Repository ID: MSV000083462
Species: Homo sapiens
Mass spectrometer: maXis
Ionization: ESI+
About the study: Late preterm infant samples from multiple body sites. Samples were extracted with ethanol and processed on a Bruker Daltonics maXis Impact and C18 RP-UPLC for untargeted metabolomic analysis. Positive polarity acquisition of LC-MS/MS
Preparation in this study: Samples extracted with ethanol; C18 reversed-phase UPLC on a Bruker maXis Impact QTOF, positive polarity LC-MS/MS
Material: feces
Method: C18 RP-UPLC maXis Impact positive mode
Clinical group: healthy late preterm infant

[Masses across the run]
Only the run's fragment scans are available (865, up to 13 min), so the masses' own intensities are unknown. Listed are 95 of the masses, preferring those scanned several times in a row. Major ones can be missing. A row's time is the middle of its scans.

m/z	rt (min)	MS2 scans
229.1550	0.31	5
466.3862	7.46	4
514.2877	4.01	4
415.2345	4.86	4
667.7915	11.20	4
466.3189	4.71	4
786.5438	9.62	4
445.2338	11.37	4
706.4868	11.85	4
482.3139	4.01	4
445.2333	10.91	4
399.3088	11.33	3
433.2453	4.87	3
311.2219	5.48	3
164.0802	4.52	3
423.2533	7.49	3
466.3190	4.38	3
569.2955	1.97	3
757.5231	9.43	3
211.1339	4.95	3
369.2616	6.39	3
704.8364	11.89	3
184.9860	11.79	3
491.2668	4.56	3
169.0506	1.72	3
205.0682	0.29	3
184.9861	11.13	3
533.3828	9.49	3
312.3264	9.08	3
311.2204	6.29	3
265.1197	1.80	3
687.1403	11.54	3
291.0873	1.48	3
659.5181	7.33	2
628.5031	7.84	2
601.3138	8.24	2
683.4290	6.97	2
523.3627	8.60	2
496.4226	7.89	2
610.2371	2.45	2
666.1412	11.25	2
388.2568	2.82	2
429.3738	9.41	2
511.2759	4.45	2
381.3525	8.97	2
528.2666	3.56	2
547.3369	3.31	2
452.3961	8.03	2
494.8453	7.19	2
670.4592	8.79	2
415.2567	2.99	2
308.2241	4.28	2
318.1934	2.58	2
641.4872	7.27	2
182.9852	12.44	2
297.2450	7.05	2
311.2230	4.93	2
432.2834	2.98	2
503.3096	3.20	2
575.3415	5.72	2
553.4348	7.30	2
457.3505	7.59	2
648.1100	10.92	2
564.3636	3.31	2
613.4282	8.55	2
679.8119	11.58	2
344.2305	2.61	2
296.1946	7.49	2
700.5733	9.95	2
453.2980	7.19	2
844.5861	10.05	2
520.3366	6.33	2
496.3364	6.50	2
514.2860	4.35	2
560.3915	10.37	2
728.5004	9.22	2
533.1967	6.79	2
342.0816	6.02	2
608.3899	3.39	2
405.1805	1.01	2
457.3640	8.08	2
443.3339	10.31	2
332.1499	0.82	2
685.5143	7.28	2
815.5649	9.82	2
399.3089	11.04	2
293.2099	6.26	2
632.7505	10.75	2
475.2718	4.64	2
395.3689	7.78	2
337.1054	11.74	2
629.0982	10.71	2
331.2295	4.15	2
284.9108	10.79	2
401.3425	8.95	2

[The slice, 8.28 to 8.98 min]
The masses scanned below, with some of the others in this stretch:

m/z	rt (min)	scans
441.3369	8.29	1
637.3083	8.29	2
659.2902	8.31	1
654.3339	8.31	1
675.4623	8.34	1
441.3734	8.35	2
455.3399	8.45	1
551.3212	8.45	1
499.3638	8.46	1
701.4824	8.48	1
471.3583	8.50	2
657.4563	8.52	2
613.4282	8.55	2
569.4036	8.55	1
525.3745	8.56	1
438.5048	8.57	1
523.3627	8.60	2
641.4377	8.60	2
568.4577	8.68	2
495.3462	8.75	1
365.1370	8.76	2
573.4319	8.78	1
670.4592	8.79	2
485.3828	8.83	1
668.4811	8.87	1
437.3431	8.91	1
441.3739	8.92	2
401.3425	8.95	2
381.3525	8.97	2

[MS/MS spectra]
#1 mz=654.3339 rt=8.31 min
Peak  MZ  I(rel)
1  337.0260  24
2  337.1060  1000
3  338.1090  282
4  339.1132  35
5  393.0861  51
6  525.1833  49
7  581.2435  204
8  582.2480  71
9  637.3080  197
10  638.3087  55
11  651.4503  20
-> Tentative composition C33H54NO8P2+.

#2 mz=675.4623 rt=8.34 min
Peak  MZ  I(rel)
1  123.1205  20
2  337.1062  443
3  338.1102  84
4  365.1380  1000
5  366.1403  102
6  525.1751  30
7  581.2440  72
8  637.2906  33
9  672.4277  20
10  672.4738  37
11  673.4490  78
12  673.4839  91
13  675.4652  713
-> Tentative composition C34H68NaO11+. This ion alone may not settle the call.

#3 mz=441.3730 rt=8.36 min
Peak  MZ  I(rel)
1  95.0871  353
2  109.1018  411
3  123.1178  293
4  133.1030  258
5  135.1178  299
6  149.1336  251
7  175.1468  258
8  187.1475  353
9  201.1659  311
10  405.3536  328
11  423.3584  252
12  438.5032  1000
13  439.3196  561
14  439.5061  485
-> C30H49O2+; most likely C30H48O2 as [M+H]+. No structure assigned. Confidence 0.80.
Peak assignments: 405.3536 C30H45+ (2 H2O lost); 201.1659 C15H21+; 187.1475 C14H19+; 149.1336 C11H17+; 135.1178 C10H15+; 133.1030 C10H13+; 123.1178 C9H15+; 109.1018 C8H13+; 95.0871 C7H11+

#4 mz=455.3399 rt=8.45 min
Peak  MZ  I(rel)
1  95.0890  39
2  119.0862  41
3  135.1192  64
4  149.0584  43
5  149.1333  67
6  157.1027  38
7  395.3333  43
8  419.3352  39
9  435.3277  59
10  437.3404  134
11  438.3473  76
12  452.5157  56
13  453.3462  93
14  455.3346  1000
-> By mass alone: 157.1027 C12H13+, 135.1192 C10H15+.

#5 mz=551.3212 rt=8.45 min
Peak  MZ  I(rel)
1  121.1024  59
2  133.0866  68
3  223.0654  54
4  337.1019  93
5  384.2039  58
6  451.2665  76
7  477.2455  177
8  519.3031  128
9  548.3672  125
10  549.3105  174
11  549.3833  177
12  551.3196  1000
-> Tentative composition C28H48NaO9+. This ion alone may not settle the call.

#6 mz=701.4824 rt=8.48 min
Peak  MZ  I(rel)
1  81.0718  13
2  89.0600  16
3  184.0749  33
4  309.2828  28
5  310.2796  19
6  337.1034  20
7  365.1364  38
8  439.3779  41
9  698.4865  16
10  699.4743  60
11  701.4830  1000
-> By mass alone: 89.0600 C4H9O2+, 81.0718 C6H9+. Often a marker: 89.0600 (polyethylene glycol unit); isomers are possible.

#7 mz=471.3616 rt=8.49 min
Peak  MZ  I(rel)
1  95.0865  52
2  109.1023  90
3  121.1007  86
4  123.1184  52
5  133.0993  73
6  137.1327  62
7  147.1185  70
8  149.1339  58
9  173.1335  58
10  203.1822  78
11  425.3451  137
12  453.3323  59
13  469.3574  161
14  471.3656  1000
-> Tentative composition C29H47N2O3+. This ion alone may not settle the call. Confidence 0.62.
Peak assignments: 471.3656 C29H47N2O3+ (precursor); 203.1822 C15H23+; 173.1335 C13H17+; 149.1339 C11H17+; 147.1185 C11H15+; 137.1327 C10H17+; 133.0993 C5H13N2O2+; 123.1184 C9H15+; 121.1007 C9H13+; 109.1023 C8H13+; 95.0865 C7H11+

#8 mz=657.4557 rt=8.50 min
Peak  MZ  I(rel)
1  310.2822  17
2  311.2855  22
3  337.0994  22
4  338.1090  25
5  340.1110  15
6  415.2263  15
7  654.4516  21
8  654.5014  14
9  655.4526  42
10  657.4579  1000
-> The ion is C34H66NaO10+. This scan alone may not settle the call.

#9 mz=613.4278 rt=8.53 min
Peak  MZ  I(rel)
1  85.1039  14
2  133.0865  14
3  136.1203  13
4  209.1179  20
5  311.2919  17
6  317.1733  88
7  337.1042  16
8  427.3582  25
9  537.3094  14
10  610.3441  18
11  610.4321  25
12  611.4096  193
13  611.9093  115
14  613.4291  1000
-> Tentative composition C32H62NaO9+. This ion alone may not settle the call.

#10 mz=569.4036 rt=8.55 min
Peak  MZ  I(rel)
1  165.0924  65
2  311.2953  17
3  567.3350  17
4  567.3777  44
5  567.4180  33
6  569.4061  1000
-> The ion is C30H58NaO8+. This ion alone may not settle the call.

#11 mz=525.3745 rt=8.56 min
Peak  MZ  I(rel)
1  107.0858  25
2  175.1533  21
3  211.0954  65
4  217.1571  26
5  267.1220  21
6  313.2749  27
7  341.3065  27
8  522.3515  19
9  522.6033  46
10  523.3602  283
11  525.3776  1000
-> C28H54NaO7+; most likely C28H54O7 as [M+Na]+. No structure assigned.

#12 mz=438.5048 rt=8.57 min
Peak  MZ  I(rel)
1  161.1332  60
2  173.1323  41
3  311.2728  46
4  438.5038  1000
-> Tentative composition C30H64N+.

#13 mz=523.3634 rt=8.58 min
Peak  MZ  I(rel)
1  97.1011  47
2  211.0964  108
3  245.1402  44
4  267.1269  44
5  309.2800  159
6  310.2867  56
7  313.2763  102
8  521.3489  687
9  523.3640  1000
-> The ion is C28H52NaO7+. This scan alone may not settle the call.

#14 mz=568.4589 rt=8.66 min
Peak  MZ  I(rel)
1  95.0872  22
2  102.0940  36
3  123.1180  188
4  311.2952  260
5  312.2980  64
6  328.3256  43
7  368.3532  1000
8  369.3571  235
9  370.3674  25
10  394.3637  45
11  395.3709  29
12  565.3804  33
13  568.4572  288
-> C33H62NO6+; most likely C33H61NO6 as [M+H]+. No structure assigned. Confidence 0.84.
Peak assignments: 568.4572 C33H62NO6+ (precursor); 368.3532 C23H46NO2+; 328.3256 C20H42NO2+; 311.2952 C20H39O2+; 123.1180 C9H15+
Structure candidates for C33H61NO6 [M+H]+, most likely first: CCCCCCCCCCCCCCCCCC(=O)OCCN1C(C)(C)CC(OC(=O)CCC(=O)O)CC1(C)C (in silico) (0.21); not listed (0.79)

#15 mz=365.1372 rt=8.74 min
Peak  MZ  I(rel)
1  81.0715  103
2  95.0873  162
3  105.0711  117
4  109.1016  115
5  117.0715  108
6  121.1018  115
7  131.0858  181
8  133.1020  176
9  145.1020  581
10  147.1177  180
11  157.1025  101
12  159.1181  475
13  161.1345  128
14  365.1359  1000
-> By mass alone: 95.0873 C7H11+, 81.0715 C6H9+. Ranked ion formulas (unconfirmed): C22H21O5+ 0.21.

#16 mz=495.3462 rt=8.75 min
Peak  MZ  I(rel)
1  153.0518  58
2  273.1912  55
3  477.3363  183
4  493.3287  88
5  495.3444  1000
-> Tentative composition C30H48NaO4+. Confidence 0.84.
Peak assignments: 495.3444 C30H48NaO4+ (precursor); 477.3363 C30H46NaO3+ (H2O lost); 153.0518 C6H10NaO3+

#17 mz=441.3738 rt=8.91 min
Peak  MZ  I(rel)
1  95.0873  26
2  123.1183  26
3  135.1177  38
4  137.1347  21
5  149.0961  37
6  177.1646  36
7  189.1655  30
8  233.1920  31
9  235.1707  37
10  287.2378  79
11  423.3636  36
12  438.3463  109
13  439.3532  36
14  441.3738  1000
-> [M+H]+ of C30H48O2, probably 11-oxo-alpha-amyrin, CC1CCC2(C)CCC3(C)C(=CC(=O)C4C5(C)CCC(O)C(C)(C)C5CCC43C)C2C1C. Confidence 0.70.
Peak assignments: 441.3738 C30H49O2+ (precursor); 423.3636 C30H47O+ (H2O lost); 287.2378 C20H31O+ (C10H18O lost); 235.1707 C15H23O2+; 233.1920 C16H25O+; 189.1655 C14H21+; 177.1646 C13H21+; 149.0961 C10H13O+; 137.1347 C10H17+; 135.1177 C10H15+; 123.1183 C9H15+; 95.0873 C7H11+
Structure candidates for C30H48O2 [M+H]+, most likely first: 11-oxo-alpha-amyrin, CC1CCC2(C)CCC3(C)C(=CC(=O)C4C5(C)CCC(O)C(C)(C)C5CCC43C)C2C1C (0.70); 11-oxo-beta-amyrin, CC1(C)CCC2(C)CCC3(C)C(=CC(=O)C4C5(C)CCC(O)C(C)(C)C5CCC43C)C2C1 (0.16); not listed (0.14)

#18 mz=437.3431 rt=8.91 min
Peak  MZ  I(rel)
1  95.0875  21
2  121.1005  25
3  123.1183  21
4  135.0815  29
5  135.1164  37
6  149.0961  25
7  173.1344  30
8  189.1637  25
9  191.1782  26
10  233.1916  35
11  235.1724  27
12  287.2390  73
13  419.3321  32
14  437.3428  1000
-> The ion is C30H45O2+. Confidence 0.98. Class: Prenol lipids. This scan alone may not settle the call.
Peak assignments: 437.3428 C30H45O2+ (precursor); 419.3321 C30H43O+ (H2O lost); 287.2390 C20H31O+ (C10H14O lost); 235.1724 C15H23O2+; 233.1916 C16H25O+; 189.1637 C14H21+; 173.1344 C13H17+; 149.0961 C10H13O+; 135.1164 C10H15+; 135.0815 C9H11O+; 123.1183 C9H15+; 121.1005 C9H13+; 95.0875 C7H11+
Structure candidates for C30H44O2 [M+H]+, most likely first: CC1CCC2(C)CCC3(C)C(=CC(=O)C4C5(C)C=CC(=O)C(C)(C)C5CCC43C)C2C1C (in silico) (0.05); CC1(C)CCC2(C)CCC3(C)C(=CC(=O)C4C5(C)C=CC(=O)C(C)(C)C5CCC43C)C2C1 (in silico) (0.05); not listed (0.90)

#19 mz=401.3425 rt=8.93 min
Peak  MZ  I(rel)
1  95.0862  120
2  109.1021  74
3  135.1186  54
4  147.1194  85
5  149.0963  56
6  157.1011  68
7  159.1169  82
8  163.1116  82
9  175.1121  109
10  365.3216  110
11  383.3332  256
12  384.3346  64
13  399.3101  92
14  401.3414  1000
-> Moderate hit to 7-Oxocholesterol, CC(C)CCCC(C)C1CCC2C3C(=O)C=C4CC(O)CCC4(C)C3CCC12C; C27H44O2 as [M+H]+. The formula is firmer than the structure. The isomer Calcidiol (C=C1CCC(O)CC1=CC=C1CCCC2(C)C1CCC2C(C)CCCC(C)(C)O) fits about as well.
Peak assignments: 401.3414 C27H45O2+ (precursor); 383.3332 C27H43O+ (H2O lost); 365.3216 C27H41+ (2 H2O lost); 175.1121 C12H15O+; 163.1116 C11H15O+; 159.1169 C12H15+; 157.1011 C12H13+; 149.0963 C10H13O+; 147.1194 C11H15+; 135.1186 C10H15+; 109.1021 C8H13+; 95.0862 C7H11+

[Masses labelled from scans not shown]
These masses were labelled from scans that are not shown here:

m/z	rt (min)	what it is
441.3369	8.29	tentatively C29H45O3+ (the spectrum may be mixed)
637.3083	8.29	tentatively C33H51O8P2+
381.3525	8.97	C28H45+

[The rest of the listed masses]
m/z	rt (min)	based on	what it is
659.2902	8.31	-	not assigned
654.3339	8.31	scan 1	tentatively C33H54NO8P2+
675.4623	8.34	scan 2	tentatively C34H68NaO11+
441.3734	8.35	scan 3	probably C30H48O2 [M+H]+
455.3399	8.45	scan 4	not assigned
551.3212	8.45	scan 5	tentatively C28H48NaO9+
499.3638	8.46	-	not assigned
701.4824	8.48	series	likely an ethoxylated polymer, one of a series 44.026 Da apart in neutral mass
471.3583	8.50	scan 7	tentatively C29H47N2O3+
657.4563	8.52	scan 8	probably C34H66NaO10+, in a PEG-type series, so probably a contaminant
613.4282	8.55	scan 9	tentatively C32H62NaO9+, in a PEG-type series, so probably a contaminant
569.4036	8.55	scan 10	probably C30H58NaO8+, in a PEG-type series, so probably a contaminant
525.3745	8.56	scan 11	probably C28H54O7 [M+Na]+, in a PEG-type series, so probably a contaminant
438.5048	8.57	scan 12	tentatively C30H64N+
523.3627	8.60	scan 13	probably C28H52NaO7+
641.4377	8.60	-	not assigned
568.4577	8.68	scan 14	probably C33H61NO6 [M+H]+
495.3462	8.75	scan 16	tentatively C30H48NaO4+
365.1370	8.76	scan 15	not assigned
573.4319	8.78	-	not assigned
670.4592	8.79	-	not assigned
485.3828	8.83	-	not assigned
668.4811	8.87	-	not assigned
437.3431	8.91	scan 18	probably C30H45O2+
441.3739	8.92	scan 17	likely 11-oxo-alpha-amyrin, C30H48O2 [M+H]+
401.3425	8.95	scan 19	tentatively 7-Oxocholesterol or an isomer, C27H44O2 [M+H]+